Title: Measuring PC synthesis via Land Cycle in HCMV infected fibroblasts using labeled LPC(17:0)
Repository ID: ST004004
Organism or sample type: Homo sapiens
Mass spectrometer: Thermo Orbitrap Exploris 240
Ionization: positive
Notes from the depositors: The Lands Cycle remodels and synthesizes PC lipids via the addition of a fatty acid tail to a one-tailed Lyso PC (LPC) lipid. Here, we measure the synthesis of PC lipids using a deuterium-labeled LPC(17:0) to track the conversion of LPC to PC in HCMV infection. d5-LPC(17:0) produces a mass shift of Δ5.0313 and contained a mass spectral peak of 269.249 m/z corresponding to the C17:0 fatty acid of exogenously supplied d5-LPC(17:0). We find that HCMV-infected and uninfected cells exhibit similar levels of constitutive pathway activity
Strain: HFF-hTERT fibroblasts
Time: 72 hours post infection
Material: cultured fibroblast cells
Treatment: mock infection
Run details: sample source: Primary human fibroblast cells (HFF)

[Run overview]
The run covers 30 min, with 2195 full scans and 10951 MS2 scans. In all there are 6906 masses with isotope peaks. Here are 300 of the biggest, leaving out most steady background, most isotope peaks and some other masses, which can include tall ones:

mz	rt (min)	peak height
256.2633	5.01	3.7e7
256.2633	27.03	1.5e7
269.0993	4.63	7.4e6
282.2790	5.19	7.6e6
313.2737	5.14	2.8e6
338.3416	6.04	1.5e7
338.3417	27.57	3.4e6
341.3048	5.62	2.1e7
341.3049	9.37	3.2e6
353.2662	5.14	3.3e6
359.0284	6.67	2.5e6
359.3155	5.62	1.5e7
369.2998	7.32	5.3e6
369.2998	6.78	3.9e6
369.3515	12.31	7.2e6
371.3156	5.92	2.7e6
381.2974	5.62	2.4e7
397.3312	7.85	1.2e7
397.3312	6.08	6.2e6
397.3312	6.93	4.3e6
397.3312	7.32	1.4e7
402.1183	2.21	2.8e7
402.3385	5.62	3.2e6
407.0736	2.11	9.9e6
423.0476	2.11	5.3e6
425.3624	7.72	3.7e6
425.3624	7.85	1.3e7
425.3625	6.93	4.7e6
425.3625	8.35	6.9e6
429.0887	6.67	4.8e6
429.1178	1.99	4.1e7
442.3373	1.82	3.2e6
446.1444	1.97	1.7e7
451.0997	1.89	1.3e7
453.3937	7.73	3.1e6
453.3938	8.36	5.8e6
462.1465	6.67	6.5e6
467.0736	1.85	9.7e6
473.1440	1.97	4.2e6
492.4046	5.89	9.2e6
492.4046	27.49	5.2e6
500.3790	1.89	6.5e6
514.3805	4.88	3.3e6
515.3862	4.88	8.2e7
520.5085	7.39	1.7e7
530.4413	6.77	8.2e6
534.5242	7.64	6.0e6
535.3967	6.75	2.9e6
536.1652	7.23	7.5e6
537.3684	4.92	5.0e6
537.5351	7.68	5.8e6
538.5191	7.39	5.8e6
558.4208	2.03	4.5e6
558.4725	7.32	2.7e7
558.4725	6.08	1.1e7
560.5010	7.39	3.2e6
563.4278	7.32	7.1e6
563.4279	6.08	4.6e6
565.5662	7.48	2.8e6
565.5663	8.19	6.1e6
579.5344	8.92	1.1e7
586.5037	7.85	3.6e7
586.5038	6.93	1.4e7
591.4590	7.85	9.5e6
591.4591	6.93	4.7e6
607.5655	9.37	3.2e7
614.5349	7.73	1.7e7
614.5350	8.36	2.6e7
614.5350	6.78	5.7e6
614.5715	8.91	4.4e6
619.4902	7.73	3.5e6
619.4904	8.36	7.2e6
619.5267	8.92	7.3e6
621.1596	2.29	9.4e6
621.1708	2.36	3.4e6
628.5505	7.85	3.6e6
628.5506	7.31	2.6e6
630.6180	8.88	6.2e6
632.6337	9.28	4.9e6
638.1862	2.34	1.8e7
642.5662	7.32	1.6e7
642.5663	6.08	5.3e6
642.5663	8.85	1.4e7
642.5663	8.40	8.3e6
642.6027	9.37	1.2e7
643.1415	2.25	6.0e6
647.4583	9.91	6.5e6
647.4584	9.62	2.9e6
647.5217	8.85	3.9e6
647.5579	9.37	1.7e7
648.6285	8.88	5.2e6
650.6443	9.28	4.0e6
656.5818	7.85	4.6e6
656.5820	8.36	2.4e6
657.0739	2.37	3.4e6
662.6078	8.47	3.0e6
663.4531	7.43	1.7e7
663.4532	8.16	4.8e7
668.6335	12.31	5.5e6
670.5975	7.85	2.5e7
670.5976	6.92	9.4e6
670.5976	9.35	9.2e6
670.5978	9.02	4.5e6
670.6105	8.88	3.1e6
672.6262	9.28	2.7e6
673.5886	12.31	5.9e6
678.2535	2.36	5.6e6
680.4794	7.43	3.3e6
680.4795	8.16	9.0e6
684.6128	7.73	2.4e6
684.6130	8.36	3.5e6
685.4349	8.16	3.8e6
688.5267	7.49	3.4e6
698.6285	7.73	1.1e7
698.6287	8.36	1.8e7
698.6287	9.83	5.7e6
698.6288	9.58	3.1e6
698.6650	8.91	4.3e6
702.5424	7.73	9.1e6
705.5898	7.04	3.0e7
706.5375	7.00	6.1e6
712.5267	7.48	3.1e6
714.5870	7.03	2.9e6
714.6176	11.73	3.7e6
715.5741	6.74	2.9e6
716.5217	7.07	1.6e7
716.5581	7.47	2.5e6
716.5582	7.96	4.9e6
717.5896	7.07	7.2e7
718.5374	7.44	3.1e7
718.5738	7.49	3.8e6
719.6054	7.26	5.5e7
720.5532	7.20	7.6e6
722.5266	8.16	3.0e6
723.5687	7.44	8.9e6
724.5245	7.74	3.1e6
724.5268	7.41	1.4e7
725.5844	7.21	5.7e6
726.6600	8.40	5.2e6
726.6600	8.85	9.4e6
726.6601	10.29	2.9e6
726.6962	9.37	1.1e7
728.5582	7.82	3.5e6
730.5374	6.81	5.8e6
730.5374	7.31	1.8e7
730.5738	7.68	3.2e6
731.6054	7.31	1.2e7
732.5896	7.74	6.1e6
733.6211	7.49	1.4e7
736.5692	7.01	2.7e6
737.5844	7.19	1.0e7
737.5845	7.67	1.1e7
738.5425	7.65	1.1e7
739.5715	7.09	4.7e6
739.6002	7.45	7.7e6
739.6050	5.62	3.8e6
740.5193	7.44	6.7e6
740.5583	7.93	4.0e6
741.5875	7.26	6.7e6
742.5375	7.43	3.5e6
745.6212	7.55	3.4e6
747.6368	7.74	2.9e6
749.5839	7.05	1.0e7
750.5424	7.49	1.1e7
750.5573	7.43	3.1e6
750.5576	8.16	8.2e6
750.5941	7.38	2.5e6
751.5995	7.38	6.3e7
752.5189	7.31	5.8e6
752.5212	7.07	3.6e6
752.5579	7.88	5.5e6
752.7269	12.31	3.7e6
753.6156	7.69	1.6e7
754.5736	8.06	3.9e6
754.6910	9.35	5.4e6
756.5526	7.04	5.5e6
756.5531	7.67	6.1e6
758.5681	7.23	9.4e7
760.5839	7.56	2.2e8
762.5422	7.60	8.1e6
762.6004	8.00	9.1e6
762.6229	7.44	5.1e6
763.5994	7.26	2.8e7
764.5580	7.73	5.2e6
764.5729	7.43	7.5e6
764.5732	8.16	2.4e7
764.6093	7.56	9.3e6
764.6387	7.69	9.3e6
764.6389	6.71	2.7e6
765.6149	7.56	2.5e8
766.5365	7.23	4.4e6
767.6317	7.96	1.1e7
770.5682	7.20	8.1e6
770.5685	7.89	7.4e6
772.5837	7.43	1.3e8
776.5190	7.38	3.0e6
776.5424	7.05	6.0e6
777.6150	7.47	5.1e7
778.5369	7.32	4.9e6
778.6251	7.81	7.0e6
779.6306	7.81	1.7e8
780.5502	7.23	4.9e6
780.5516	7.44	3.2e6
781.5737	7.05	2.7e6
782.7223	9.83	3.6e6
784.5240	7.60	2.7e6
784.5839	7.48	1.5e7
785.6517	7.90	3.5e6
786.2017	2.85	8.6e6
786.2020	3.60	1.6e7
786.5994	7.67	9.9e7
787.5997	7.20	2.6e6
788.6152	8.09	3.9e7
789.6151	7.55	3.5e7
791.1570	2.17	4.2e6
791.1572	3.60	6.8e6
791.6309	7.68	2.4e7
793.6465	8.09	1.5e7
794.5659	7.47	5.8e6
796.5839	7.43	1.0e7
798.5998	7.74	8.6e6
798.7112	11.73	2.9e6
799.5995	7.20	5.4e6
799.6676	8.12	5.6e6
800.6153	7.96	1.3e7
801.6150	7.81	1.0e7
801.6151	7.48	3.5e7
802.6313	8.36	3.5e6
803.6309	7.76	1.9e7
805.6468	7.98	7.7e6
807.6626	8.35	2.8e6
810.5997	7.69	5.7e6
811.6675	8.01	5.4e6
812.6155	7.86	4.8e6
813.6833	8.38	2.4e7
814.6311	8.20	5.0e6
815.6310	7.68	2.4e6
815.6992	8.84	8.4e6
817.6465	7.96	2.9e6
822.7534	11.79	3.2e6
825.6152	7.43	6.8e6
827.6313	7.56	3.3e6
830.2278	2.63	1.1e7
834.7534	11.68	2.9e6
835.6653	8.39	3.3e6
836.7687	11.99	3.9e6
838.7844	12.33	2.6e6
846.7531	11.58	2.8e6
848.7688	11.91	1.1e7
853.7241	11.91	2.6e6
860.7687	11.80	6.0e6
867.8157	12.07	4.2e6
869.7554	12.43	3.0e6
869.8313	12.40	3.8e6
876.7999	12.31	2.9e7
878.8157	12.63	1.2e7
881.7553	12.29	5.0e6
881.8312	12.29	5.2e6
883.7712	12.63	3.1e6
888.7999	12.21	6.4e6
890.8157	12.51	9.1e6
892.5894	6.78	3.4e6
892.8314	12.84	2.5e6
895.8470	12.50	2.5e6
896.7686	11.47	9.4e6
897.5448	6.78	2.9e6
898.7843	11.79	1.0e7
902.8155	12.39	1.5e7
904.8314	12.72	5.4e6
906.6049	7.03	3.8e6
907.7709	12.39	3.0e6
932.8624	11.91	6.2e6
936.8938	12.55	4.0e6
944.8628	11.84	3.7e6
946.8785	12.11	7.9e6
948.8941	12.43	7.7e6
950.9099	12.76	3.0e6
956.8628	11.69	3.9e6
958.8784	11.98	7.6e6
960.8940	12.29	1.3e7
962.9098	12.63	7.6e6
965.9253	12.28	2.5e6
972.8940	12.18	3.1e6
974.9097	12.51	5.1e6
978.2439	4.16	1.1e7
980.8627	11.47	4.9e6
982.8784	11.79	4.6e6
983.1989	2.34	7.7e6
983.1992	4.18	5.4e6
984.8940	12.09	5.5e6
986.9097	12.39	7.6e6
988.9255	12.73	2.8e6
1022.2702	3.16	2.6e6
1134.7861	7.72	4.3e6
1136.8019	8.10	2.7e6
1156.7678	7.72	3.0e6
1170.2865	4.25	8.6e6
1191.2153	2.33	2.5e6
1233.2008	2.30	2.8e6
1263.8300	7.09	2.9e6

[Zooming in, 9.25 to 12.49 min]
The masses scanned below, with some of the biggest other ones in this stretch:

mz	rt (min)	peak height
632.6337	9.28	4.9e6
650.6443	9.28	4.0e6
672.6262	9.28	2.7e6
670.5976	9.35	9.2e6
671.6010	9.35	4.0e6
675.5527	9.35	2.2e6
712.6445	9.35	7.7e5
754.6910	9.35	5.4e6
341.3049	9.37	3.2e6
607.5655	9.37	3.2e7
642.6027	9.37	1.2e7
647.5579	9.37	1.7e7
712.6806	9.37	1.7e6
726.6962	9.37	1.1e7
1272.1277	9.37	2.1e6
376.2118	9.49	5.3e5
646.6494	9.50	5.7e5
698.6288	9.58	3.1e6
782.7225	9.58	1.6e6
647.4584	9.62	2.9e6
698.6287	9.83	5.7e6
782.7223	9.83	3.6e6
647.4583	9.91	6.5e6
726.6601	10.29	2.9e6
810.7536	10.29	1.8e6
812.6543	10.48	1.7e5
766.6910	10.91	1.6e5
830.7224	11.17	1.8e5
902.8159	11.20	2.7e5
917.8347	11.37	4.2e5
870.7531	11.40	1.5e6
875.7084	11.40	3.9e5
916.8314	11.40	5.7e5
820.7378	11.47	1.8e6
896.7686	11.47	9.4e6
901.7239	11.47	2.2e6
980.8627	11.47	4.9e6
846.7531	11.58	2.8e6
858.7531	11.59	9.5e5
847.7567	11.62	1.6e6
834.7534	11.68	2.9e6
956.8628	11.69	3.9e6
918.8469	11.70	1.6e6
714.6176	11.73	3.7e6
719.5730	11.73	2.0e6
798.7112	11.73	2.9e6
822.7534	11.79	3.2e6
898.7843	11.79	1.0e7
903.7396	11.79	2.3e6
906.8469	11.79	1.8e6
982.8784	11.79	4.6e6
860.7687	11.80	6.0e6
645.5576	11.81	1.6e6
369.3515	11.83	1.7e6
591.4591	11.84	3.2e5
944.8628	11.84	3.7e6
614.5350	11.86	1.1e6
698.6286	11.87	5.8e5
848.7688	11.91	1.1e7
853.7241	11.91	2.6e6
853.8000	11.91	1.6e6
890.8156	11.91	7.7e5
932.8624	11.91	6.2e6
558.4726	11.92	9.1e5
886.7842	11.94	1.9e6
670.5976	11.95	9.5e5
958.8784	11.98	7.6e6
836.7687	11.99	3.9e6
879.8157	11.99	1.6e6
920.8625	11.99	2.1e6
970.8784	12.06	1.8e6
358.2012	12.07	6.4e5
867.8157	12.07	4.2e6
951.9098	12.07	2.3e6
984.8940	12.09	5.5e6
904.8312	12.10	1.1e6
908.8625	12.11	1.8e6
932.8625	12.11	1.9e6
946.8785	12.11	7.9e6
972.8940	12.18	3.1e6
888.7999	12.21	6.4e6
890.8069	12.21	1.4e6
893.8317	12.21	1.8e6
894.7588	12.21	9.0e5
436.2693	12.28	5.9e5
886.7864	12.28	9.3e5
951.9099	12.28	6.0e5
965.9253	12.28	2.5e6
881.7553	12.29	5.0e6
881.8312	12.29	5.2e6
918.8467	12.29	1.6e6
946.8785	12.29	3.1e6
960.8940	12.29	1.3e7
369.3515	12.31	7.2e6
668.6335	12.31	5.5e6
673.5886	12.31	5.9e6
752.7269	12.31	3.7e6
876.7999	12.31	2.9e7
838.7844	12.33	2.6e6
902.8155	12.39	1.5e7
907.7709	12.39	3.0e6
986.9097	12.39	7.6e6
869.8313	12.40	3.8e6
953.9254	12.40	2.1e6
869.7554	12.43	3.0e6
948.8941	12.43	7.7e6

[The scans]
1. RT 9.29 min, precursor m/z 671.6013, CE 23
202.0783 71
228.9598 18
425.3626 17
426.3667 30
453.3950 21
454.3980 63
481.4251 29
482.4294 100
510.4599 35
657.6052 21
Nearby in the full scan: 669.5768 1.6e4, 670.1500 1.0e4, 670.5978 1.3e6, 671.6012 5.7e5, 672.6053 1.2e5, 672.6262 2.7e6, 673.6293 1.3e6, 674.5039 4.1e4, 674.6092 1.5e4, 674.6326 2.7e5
Ion formula C40H80NO6+; adduct and structure open. The selected precursor is its M+1 isotope peak.

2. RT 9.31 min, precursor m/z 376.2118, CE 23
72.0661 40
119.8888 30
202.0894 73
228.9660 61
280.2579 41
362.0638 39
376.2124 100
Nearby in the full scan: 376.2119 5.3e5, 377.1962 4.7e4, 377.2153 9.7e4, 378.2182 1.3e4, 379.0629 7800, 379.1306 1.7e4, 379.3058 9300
Ion formula probably C21H30NO5+. This scan alone may not settle the call. Some main peaks are unassigned, so the spectrum may be mixed.

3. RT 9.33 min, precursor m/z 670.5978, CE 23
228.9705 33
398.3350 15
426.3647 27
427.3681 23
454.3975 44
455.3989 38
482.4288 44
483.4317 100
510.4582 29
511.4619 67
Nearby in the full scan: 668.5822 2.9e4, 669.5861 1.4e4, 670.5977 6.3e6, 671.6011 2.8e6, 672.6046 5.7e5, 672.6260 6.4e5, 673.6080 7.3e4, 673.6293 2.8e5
Ion formula C40H80NO6+; adduct and structure open. This scan alone may not settle the call.

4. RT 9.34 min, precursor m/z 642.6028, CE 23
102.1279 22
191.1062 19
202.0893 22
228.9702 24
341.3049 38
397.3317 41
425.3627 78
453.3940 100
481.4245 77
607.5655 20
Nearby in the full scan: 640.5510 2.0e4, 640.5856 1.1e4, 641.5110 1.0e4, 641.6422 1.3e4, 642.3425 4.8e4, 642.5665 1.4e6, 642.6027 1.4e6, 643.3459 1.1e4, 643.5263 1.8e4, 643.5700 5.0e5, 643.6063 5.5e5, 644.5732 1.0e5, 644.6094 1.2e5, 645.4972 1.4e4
Ion formula C39H80NO5+; adduct and structure open. Some main peaks are unassigned, so the spectrum may be mixed.

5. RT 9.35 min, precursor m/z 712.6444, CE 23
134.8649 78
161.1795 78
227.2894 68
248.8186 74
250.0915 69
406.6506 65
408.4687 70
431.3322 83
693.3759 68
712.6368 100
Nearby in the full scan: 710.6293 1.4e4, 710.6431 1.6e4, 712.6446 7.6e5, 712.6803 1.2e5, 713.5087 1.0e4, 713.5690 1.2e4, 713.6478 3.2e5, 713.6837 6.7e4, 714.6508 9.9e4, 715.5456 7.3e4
Ion formula probably C43H86NO6+. This scan alone may not settle the call.

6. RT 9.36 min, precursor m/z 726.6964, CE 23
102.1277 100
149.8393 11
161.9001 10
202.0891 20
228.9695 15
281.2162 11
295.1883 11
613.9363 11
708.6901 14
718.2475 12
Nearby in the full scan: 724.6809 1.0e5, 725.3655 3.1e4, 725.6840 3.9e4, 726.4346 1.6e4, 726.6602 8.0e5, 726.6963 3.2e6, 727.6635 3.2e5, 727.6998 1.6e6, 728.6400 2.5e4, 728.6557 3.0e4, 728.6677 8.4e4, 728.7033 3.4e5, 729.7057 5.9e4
A weak lead: Cer 45:0;O4, C45H91NO5, [M+H]+.

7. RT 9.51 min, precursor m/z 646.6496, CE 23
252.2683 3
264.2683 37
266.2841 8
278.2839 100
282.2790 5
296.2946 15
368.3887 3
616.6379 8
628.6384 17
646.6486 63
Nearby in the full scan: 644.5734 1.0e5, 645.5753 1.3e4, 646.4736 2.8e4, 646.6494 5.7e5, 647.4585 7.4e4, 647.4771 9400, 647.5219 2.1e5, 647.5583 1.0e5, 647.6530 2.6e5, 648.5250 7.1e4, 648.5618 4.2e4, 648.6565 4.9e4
Level 3: Cer 43:1;O2 | C43H85NO3 | [M+H-H2O]+. Sum composition; the individual chains are not resolved.
Assigned peaks:
  m/z 646.6486 C43H84NO2+ precursor
  m/z 628.6384 C43H82NO+ loss of H2O
  m/z 616.6379 C42H82NO+ loss of CH2O
  m/z 296.2946 C19H38NO+
  m/z 282.2790 C18H36NO+
  m/z 278.2839 C19H36N+
  m/z 266.2841 C18H36N+
  m/z 264.2683 C18H34N+

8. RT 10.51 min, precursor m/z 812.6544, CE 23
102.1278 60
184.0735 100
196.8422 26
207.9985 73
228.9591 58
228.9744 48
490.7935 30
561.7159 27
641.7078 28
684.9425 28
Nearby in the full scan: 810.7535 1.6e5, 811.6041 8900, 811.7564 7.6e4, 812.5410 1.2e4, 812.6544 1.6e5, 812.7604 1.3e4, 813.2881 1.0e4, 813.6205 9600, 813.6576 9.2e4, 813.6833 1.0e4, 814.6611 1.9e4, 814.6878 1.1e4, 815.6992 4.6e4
Formula only (level 4): ion C47H91NO7P+; adduct uncertain.
Assigned peaks:
  m/z 184.0735 C5H15NO4P+
  m/z 102.1278 C6H16N+

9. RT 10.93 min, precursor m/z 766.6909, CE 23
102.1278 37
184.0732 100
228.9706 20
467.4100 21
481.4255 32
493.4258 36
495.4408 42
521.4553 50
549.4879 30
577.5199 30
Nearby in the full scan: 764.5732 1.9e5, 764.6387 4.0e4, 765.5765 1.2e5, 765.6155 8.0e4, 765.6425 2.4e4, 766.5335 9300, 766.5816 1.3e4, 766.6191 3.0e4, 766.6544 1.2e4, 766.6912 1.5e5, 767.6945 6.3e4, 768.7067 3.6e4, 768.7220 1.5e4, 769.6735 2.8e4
Level 4: C47H92NO6+.
Assigned peaks:
  m/z 577.5199 C37H69O4+
  m/z 549.4879 C35H65O4+
  m/z 521.4553 C33H61O4+
  m/z 495.4408 C31H59O4+
  m/z 493.4258 C31H57O4+
  m/z 481.4255 C30H57O4+
  m/z 467.4100 C29H55O4+
  m/z 102.1278 C6H16N+

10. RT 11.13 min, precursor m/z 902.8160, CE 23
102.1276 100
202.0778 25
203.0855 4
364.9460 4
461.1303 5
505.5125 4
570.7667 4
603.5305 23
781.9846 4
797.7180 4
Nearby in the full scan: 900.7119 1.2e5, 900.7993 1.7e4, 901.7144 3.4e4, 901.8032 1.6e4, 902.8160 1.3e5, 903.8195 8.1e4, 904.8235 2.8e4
Ion formula C57H108NO6+; adduct and structure open. Confidence 0.96.
Assigned peaks:
  m/z 203.0855 C16H11+
  m/z 202.0778 C16H10+•

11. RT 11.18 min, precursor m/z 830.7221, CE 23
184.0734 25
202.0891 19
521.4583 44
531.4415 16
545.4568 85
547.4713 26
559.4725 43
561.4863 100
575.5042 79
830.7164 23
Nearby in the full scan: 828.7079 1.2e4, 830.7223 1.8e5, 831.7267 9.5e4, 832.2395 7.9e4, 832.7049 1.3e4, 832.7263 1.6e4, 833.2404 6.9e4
Ion formula C52H96NO6+; adduct and structure open. Confidence 0.99.
Assigned peaks:
  m/z 830.7164 C52H96NO6+ precursor
  m/z 575.5042 C37H67O4+
  m/z 561.4863 C36H65O4+
  m/z 559.4725 C36H63O4+
  m/z 547.4713 C35H63O4+
  m/z 545.4568 C35H61O4+
  m/z 531.4415 C34H59O4+

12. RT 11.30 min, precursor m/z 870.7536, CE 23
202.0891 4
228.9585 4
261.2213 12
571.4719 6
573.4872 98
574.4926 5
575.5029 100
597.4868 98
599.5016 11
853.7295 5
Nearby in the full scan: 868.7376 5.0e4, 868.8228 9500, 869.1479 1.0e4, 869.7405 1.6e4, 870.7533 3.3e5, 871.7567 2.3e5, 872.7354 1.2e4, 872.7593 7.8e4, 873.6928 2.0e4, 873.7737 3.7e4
Level 3: TG 52:5 | C55H96O6 | [M+NH4]+.
Assigned peaks:
  m/z 853.7295 C55H97O6+ loss of NH3
  m/z 599.5016 C39H67O4+
  m/z 597.4868 C39H65O4+
  m/z 575.5029 C37H67O4+
  m/z 573.4872 C37H65O4+
  m/z 571.4719 C37H63O4+
  m/z 261.2213 C18H29O+

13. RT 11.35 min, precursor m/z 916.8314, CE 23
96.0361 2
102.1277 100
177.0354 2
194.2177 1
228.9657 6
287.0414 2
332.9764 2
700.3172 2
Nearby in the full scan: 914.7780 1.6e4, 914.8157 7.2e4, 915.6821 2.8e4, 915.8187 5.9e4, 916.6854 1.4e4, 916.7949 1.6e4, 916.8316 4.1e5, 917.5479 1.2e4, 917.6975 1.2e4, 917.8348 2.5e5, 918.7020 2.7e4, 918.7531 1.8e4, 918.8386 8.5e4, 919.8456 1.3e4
Ion formula C58H110NO6+; adduct and structure open. Confidence 0.92.

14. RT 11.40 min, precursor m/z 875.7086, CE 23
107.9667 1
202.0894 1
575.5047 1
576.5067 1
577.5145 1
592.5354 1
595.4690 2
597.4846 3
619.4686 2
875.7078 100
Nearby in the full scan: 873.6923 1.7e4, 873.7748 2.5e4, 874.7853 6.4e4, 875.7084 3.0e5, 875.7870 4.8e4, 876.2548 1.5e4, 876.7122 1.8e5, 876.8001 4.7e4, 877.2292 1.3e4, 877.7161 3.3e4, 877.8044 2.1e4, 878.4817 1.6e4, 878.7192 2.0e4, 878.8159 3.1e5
Elutes with scan 12, and together they fit one molecule, C55H96O6, as [M+NH4]+ there and [M+Na]+ here. That would make the ion C55H96NaO6+.
Assigned peaks:
  m/z 875.7078 C55H96NaO6+ precursor
  m/z 619.4686 C39H64NaO4+
  m/z 597.4846 C37H66NaO4+
  m/z 595.4690 C37H64NaO4+
  m/z 575.5047 C37H67O4+

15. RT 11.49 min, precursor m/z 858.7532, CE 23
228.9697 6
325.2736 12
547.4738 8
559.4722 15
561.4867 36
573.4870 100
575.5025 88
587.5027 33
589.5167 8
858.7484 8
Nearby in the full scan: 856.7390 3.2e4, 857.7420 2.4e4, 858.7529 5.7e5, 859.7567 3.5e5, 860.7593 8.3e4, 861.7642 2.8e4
Lipid: TG 51:4 (C54H96O6, [M+NH4]+). Only the total of carbons and double bonds is known.
Assigned peaks:
  m/z 858.7484 C54H100NO6+ precursor
  m/z 587.5027 C38H67O4+
  m/z 575.5025 C37H67O4+
  m/z 573.4870 C37H65O4+
  m/z 561.4867 C36H65O4+
  m/z 559.4722 C36H63O4+
  m/z 325.2736 C20H37O3+

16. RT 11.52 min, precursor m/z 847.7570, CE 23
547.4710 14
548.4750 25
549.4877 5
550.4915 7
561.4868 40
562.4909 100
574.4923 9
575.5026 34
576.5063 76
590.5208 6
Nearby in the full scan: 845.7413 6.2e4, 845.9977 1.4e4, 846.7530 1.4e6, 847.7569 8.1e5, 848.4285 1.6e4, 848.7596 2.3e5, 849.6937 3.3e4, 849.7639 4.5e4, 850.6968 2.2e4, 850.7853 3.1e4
Ion formula C53H100NO6+; adduct and structure open. The selected precursor is its M+1 isotope peak.

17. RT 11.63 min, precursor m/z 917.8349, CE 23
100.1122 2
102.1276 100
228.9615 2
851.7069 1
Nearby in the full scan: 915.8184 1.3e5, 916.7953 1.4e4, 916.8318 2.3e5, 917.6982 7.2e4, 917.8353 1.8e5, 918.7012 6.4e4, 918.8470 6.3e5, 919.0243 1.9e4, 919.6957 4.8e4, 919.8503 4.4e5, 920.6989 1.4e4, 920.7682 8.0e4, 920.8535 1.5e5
Ion formula C58H110NO6+; adduct and structure open. The selected precursor is its M+1 isotope peak. Confidence 0.91.

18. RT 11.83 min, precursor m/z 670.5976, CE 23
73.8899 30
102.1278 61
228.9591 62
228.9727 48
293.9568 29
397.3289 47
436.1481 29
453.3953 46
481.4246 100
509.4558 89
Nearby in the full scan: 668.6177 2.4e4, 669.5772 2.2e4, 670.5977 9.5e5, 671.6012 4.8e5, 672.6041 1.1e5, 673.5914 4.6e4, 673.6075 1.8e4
Ion formula probably C40H80NO6+.

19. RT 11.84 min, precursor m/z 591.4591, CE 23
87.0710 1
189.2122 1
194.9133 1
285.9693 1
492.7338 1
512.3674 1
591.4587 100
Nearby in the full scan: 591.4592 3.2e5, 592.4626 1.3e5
Ion formula probably C34H64NaO6+. This scan alone may not settle the call.

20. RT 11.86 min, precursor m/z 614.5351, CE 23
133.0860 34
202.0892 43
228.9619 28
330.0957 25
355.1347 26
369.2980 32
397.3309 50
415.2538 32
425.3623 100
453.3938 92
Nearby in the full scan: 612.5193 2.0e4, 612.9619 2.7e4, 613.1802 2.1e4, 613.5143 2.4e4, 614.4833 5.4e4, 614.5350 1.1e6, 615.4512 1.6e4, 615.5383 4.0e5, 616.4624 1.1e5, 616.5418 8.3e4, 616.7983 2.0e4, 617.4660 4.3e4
Ion formula probably C36H72NO6+.

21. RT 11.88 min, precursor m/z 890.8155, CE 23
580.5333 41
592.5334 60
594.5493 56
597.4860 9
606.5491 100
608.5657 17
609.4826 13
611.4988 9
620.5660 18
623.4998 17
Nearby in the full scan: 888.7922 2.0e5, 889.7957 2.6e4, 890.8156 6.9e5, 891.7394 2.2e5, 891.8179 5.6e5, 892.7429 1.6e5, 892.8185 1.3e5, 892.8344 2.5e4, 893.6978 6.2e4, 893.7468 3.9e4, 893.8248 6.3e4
Ion formula probably C56H108NO6+. This scan alone may not settle the call.

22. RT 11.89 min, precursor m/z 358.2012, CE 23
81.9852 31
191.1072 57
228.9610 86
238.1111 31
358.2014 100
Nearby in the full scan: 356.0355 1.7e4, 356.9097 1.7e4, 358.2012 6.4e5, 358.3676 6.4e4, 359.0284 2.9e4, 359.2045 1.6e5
Ion formula probably C21H28NO4+.

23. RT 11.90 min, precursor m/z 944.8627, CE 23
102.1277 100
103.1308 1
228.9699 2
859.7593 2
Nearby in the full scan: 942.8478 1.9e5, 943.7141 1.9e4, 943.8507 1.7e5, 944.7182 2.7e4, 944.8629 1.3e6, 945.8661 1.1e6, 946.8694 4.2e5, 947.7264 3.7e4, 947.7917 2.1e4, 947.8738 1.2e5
Ion formula probably C60H114NO6+. This scan alone may not settle the call. Confidence 0.84.

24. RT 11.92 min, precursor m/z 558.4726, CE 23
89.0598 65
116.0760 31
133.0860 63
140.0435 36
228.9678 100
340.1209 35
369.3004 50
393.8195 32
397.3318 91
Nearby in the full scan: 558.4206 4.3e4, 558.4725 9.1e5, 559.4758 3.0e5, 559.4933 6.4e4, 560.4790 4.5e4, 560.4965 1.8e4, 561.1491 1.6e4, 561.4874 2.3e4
Ion formula C32H64NO6+; adduct and structure open. Confidence 1.00. Likely class: Glycerolipids.
Assigned peaks:
  m/z 397.3318 C24H45O4+
  m/z 369.3004 C22H41O4+

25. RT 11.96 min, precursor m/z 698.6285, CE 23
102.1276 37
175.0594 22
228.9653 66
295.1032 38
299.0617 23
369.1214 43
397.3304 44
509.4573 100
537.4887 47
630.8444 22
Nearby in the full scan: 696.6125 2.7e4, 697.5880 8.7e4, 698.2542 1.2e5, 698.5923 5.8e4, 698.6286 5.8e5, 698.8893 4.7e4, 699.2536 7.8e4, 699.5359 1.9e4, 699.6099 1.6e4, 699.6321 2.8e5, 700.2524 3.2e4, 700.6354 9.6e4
Ion formula probably C42H84NO6+. This scan alone may not settle the call.

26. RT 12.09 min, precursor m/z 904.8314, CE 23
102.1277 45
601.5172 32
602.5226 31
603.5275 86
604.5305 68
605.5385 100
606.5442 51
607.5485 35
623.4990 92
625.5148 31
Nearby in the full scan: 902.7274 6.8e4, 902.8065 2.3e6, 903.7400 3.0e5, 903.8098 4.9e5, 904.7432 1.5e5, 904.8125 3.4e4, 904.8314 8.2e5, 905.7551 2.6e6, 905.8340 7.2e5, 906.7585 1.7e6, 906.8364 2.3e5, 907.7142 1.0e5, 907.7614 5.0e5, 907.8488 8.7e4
Ion formula probably C57H110NO6+.

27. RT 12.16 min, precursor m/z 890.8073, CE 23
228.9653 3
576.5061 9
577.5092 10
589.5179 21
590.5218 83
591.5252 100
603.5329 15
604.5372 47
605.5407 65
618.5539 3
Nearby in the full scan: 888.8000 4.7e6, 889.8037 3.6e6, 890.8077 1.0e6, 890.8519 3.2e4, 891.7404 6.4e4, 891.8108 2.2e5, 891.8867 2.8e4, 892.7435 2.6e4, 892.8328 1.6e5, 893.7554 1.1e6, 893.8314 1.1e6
Ion formula C56H106NO6+; adduct and structure open. The selected precursor is its M+2 isotope peak.

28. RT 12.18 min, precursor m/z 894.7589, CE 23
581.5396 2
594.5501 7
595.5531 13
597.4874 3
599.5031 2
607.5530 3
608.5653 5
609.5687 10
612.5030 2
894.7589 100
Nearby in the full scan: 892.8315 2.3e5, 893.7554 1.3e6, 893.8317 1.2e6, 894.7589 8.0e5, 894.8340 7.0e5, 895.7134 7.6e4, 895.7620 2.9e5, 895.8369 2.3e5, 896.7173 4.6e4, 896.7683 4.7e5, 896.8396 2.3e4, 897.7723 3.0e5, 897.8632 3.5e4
Ion formula C56H102NaO6+; adduct and structure open. The selected precursor is its M+1 isotope peak.

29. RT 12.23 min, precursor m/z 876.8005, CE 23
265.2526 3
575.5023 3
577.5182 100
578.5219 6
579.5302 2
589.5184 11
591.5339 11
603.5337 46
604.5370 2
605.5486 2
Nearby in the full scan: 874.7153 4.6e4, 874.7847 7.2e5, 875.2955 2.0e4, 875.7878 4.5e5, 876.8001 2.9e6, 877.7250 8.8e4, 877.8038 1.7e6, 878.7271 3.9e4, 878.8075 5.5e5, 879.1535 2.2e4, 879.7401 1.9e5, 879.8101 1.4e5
Level 3: TG 52:2 | C55H102O6 | [M+NH4]+. Only the total of carbons and double bonds is known.
Assigned peaks:
  m/z 603.5337 C39H71O4+
  m/z 591.5339 C38H71O4+
  m/z 589.5184 C38H69O4+
  m/z 577.5182 C37H69O4+

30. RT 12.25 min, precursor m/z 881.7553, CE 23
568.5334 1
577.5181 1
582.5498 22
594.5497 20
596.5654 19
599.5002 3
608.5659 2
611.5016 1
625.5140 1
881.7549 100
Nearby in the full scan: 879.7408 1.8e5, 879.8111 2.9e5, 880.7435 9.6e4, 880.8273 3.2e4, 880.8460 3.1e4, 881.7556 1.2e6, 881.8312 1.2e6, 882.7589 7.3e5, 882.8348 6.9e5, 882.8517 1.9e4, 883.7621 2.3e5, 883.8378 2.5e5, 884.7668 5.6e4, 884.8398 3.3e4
Comes out with scan 29, and the two masses fit one molecule, C55H102O6, as [M+NH4]+ there and [M+Na]+ here. That would make the ion C55H102NaO6+.

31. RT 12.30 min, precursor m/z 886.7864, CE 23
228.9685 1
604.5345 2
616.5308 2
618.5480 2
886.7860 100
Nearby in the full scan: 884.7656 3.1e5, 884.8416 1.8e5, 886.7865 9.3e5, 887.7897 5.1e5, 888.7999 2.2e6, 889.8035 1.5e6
Ion formula C56H104NO6+; adduct and structure open. This scan alone may not settle the call.

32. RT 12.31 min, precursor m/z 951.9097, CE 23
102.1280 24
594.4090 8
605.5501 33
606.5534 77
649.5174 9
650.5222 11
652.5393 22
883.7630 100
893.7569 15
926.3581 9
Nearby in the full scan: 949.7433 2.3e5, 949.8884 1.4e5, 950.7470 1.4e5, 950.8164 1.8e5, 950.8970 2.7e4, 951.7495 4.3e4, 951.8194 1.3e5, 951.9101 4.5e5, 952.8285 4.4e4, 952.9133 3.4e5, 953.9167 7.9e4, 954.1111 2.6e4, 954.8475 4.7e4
Not annotated.

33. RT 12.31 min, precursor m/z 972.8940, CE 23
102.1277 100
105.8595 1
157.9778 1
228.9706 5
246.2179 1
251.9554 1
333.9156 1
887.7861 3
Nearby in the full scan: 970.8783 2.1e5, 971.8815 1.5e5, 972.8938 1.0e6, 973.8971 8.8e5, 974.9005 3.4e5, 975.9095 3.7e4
Ion formula C62H118NO6+; adduct and structure open. This scan alone may not settle the call. Confidence 0.91.

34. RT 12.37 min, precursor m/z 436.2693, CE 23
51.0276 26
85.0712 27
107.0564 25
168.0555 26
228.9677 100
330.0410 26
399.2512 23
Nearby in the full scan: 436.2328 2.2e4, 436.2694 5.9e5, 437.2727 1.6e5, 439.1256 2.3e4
Ion formula probably C24H38NO6+. This scan alone may not settle the call. Some main peaks are unassigned, so the spectrum may be mixed.

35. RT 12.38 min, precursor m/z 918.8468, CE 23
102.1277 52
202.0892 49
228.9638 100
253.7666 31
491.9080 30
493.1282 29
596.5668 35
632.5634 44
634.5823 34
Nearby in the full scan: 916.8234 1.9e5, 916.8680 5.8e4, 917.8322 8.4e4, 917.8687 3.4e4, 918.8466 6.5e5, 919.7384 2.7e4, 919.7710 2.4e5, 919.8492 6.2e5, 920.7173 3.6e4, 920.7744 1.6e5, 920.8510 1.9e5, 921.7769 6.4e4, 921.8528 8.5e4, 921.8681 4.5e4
Ion formula probably C58H112NO6+.

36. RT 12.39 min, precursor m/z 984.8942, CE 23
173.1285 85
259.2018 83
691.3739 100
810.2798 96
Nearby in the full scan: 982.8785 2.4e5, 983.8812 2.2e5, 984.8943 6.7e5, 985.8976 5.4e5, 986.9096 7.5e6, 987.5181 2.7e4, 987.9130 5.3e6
Ion formula probably C63H118NO6+. Some main peaks are unassigned, so the spectrum may be mixed.

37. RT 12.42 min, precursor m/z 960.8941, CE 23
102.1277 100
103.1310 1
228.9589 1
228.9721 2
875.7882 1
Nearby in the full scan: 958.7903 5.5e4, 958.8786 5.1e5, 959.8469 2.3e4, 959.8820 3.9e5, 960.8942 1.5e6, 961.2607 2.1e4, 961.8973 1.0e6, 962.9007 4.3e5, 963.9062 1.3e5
Ion formula probably C61H118NO6+. Confidence 0.72.

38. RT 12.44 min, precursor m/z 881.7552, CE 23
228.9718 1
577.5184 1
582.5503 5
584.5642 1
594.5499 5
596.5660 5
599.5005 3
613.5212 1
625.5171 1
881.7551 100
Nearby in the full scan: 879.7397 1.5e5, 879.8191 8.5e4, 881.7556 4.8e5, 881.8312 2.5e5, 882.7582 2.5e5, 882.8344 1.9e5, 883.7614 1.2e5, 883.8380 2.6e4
This mass peaks at the same time as that of scan 29, and the two masses fit one molecule, C55H102O6, as [M+NH4]+ there and [M+Na]+ here. That would make the ion C55H102NaO6+.

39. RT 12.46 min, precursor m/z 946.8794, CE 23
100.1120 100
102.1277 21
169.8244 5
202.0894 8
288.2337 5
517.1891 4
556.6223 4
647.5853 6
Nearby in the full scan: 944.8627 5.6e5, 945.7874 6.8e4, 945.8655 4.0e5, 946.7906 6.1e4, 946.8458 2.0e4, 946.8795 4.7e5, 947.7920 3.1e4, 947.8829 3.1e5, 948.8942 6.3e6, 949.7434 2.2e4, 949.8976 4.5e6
Ion formula probably C60H116NO6+. Confidence 0.74. Likely class: Glycerolipids.

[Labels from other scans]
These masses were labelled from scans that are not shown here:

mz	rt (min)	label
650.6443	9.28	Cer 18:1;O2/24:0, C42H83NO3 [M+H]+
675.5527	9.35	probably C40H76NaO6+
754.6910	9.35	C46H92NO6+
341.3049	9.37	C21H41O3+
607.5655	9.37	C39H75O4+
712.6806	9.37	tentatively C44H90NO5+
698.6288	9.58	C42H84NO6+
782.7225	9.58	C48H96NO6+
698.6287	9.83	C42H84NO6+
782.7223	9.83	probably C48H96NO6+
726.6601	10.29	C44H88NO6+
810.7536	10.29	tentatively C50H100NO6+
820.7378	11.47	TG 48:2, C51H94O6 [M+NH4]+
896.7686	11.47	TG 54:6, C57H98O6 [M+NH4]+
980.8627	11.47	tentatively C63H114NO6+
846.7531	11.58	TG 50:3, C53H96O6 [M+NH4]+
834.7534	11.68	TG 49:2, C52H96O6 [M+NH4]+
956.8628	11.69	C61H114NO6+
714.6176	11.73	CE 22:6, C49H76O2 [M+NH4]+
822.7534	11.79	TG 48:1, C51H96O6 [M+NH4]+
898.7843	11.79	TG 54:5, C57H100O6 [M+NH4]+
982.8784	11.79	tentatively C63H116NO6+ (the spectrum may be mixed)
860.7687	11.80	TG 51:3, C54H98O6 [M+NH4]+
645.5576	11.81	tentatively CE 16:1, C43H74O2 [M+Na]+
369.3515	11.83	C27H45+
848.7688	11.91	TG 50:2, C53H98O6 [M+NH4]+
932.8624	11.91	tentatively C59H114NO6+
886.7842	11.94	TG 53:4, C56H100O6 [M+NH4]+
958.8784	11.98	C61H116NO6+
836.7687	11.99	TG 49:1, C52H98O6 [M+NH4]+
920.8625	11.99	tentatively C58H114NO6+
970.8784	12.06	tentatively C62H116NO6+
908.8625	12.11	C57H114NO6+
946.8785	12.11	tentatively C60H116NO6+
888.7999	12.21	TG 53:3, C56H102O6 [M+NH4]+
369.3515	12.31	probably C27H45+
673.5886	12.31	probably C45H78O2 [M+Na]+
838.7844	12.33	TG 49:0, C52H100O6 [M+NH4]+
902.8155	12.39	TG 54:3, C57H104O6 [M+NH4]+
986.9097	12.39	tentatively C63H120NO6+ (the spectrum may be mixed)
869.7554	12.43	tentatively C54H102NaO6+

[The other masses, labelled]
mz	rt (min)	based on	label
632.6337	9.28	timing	probably [M+H-H2O]+ of the molecule that gives 650.6443 (Cer 18:1;O2/24:0)
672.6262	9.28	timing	probably [M+Na]+ of the molecule that gives 650.6443 (Cer 18:1;O2/24:0)
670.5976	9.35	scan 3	probably C40H80NO6+
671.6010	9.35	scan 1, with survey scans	probably an isotope peak of 670.5976
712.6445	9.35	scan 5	tentatively C43H86NO6+
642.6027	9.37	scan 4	probably C39H80NO5+ (the spectrum may be mixed), which with 647.5579 and 1272.1277 fits [M+NH4]+ of C39H76O5
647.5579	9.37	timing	probably [M+Na]+ of the molecule that gives 642.6027 (C39H76O5)
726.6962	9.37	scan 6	tentatively Cer 45:0;O4, C45H91NO5 [M+H]+
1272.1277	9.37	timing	probably [2M+Na]+ of the molecule that gives 642.6027 (C39H76O5)
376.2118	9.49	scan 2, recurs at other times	tentatively C21H30NO5+ (the spectrum may be mixed) (perhaps background, or a peak's tail)
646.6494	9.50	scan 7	Cer 43:1;O2, C43H85NO3 [M+H-H2O]+
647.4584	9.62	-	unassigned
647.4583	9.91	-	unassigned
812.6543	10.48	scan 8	C47H91NO7P+
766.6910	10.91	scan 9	C47H92NO6+
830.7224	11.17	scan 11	C52H96NO6+
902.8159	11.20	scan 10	C57H108NO6+
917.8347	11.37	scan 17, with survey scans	probably an isotope peak of 916.8314
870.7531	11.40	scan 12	TG 52:5, C55H96O6 [M+NH4]+
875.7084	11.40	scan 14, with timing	probably [M+Na]+ of the molecule that gives 870.7531 (TG 52:5)
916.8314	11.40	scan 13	C58H110NO6+
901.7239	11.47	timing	probably [M+Na]+ of the molecule that gives 896.7686 (TG 54:6)
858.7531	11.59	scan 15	TG 51:4, C54H96O6 [M+NH4]+
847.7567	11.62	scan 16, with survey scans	probably an isotope peak of 846.7531
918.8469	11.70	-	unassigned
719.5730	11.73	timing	probably [M+Na]+ of the molecule that gives 714.6176 (CE 22:6)
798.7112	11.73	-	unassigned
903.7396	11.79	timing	probably [M+Na]+ of the molecule that gives 898.7843 (TG 54:5)
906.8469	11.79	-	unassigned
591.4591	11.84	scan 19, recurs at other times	tentatively C34H64NaO6+ (perhaps background, or a peak's tail)
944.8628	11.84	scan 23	tentatively C60H114NO6+
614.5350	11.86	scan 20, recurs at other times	tentatively C36H72NO6+ (perhaps background, or a peak's tail)
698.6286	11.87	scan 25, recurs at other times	tentatively C42H84NO6+ (perhaps background, or a peak's tail)
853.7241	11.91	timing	probably [M+Na]+ of the molecule that gives 848.7688 (TG 50:2)
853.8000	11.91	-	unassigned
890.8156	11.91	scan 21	tentatively C56H108NO6+
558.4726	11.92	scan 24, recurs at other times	C32H64NO6+ (perhaps background, or a peak's tail)
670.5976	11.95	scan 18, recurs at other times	tentatively C40H80NO6+ (perhaps background, or a peak's tail)
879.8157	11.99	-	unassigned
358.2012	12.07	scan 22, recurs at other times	tentatively C21H28NO4+ (perhaps background, or a peak's tail)
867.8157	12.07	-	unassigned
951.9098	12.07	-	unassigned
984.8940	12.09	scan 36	tentatively C63H118NO6+ (the spectrum may be mixed)
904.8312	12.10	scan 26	tentatively C57H110NO6+
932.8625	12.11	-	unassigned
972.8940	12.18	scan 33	probably C62H118NO6+
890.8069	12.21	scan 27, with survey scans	probably an isotope peak of 888.7999
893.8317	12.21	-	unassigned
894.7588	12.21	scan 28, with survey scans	probably an isotope peak of 893.7553
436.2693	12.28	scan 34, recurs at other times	tentatively C24H38NO6+ (the spectrum may be mixed) (perhaps background, or a peak's tail)
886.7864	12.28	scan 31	probably C56H104NO6+
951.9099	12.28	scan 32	unassigned
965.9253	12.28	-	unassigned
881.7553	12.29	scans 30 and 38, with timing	probably [M+Na]+ of the molecule that gives 876.7999 (TG 52:2)
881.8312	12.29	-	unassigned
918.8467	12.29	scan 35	tentatively C58H112NO6+
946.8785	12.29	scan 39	tentatively C60H116NO6+
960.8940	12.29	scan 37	tentatively C61H118NO6+
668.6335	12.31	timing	probably [M+NH4]+ of the molecule that gives 673.5886 (C45H78O2)
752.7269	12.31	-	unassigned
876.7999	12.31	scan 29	TG 52:2, C55H102O6 [M+NH4]+
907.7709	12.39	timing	probably [M+Na]+ of the molecule that gives 902.8155 (TG 54:3)
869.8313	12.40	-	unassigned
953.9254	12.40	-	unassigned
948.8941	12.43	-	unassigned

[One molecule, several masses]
- At 9.28 min, 3 masses probably come from one molecule, Cer 18:1;O2/24:0 (C42H83NO3): 650.6443 [M+H]+, 672.6262 [M+Na]+ and 632.6337 [M+H-H2O]+.
- At 9.37 min, 3 masses probably come from one molecule, C39H76O5: 642.6027 [M+NH4]+, 647.5579 [M+Na]+ and 1272.1277 [2M+Na]+.
- At 11.40 min, 2 masses probably come from one molecule, TG 52:5 (C55H96O6): 870.7531 [M+NH4]+ and 875.7084 [M+Na]+.
- At 11.47 min, 2 masses probably come from one molecule, TG 54:6 (C57H98O6): 896.7686 [M+NH4]+ and 901.7239 [M+Na]+.
- At 11.73 min, 2 masses probably come from one molecule, CE 22:6 (C49H76O2): 714.6176 [M+NH4]+ and 719.5730 [M+Na]+.
- At 11.79 min, 2 masses probably come from one molecule, TG 54:5 (C57H100O6): 898.7843 [M+NH4]+ and 903.7396 [M+Na]+.
- At 11.91 min, 2 masses probably come from one molecule, TG 50:2 (C53H98O6): 848.7688 [M+NH4]+ and 853.7241 [M+Na]+.
- At 12.31 min, 2 masses probably come from one molecule, TG 52:2 (C55H102O6): 876.7999 [M+NH4]+ and 881.7553 [M+Na]+.
- At 12.31 min, 2 masses probably come from one molecule, C45H78O2: 673.5886 [M+Na]+ and 668.6335 [M+NH4]+.
- At 12.39 min, 2 masses probably come from one molecule, TG 54:3 (C57H104O6): 902.8155 [M+NH4]+ and 907.7709 [M+Na]+.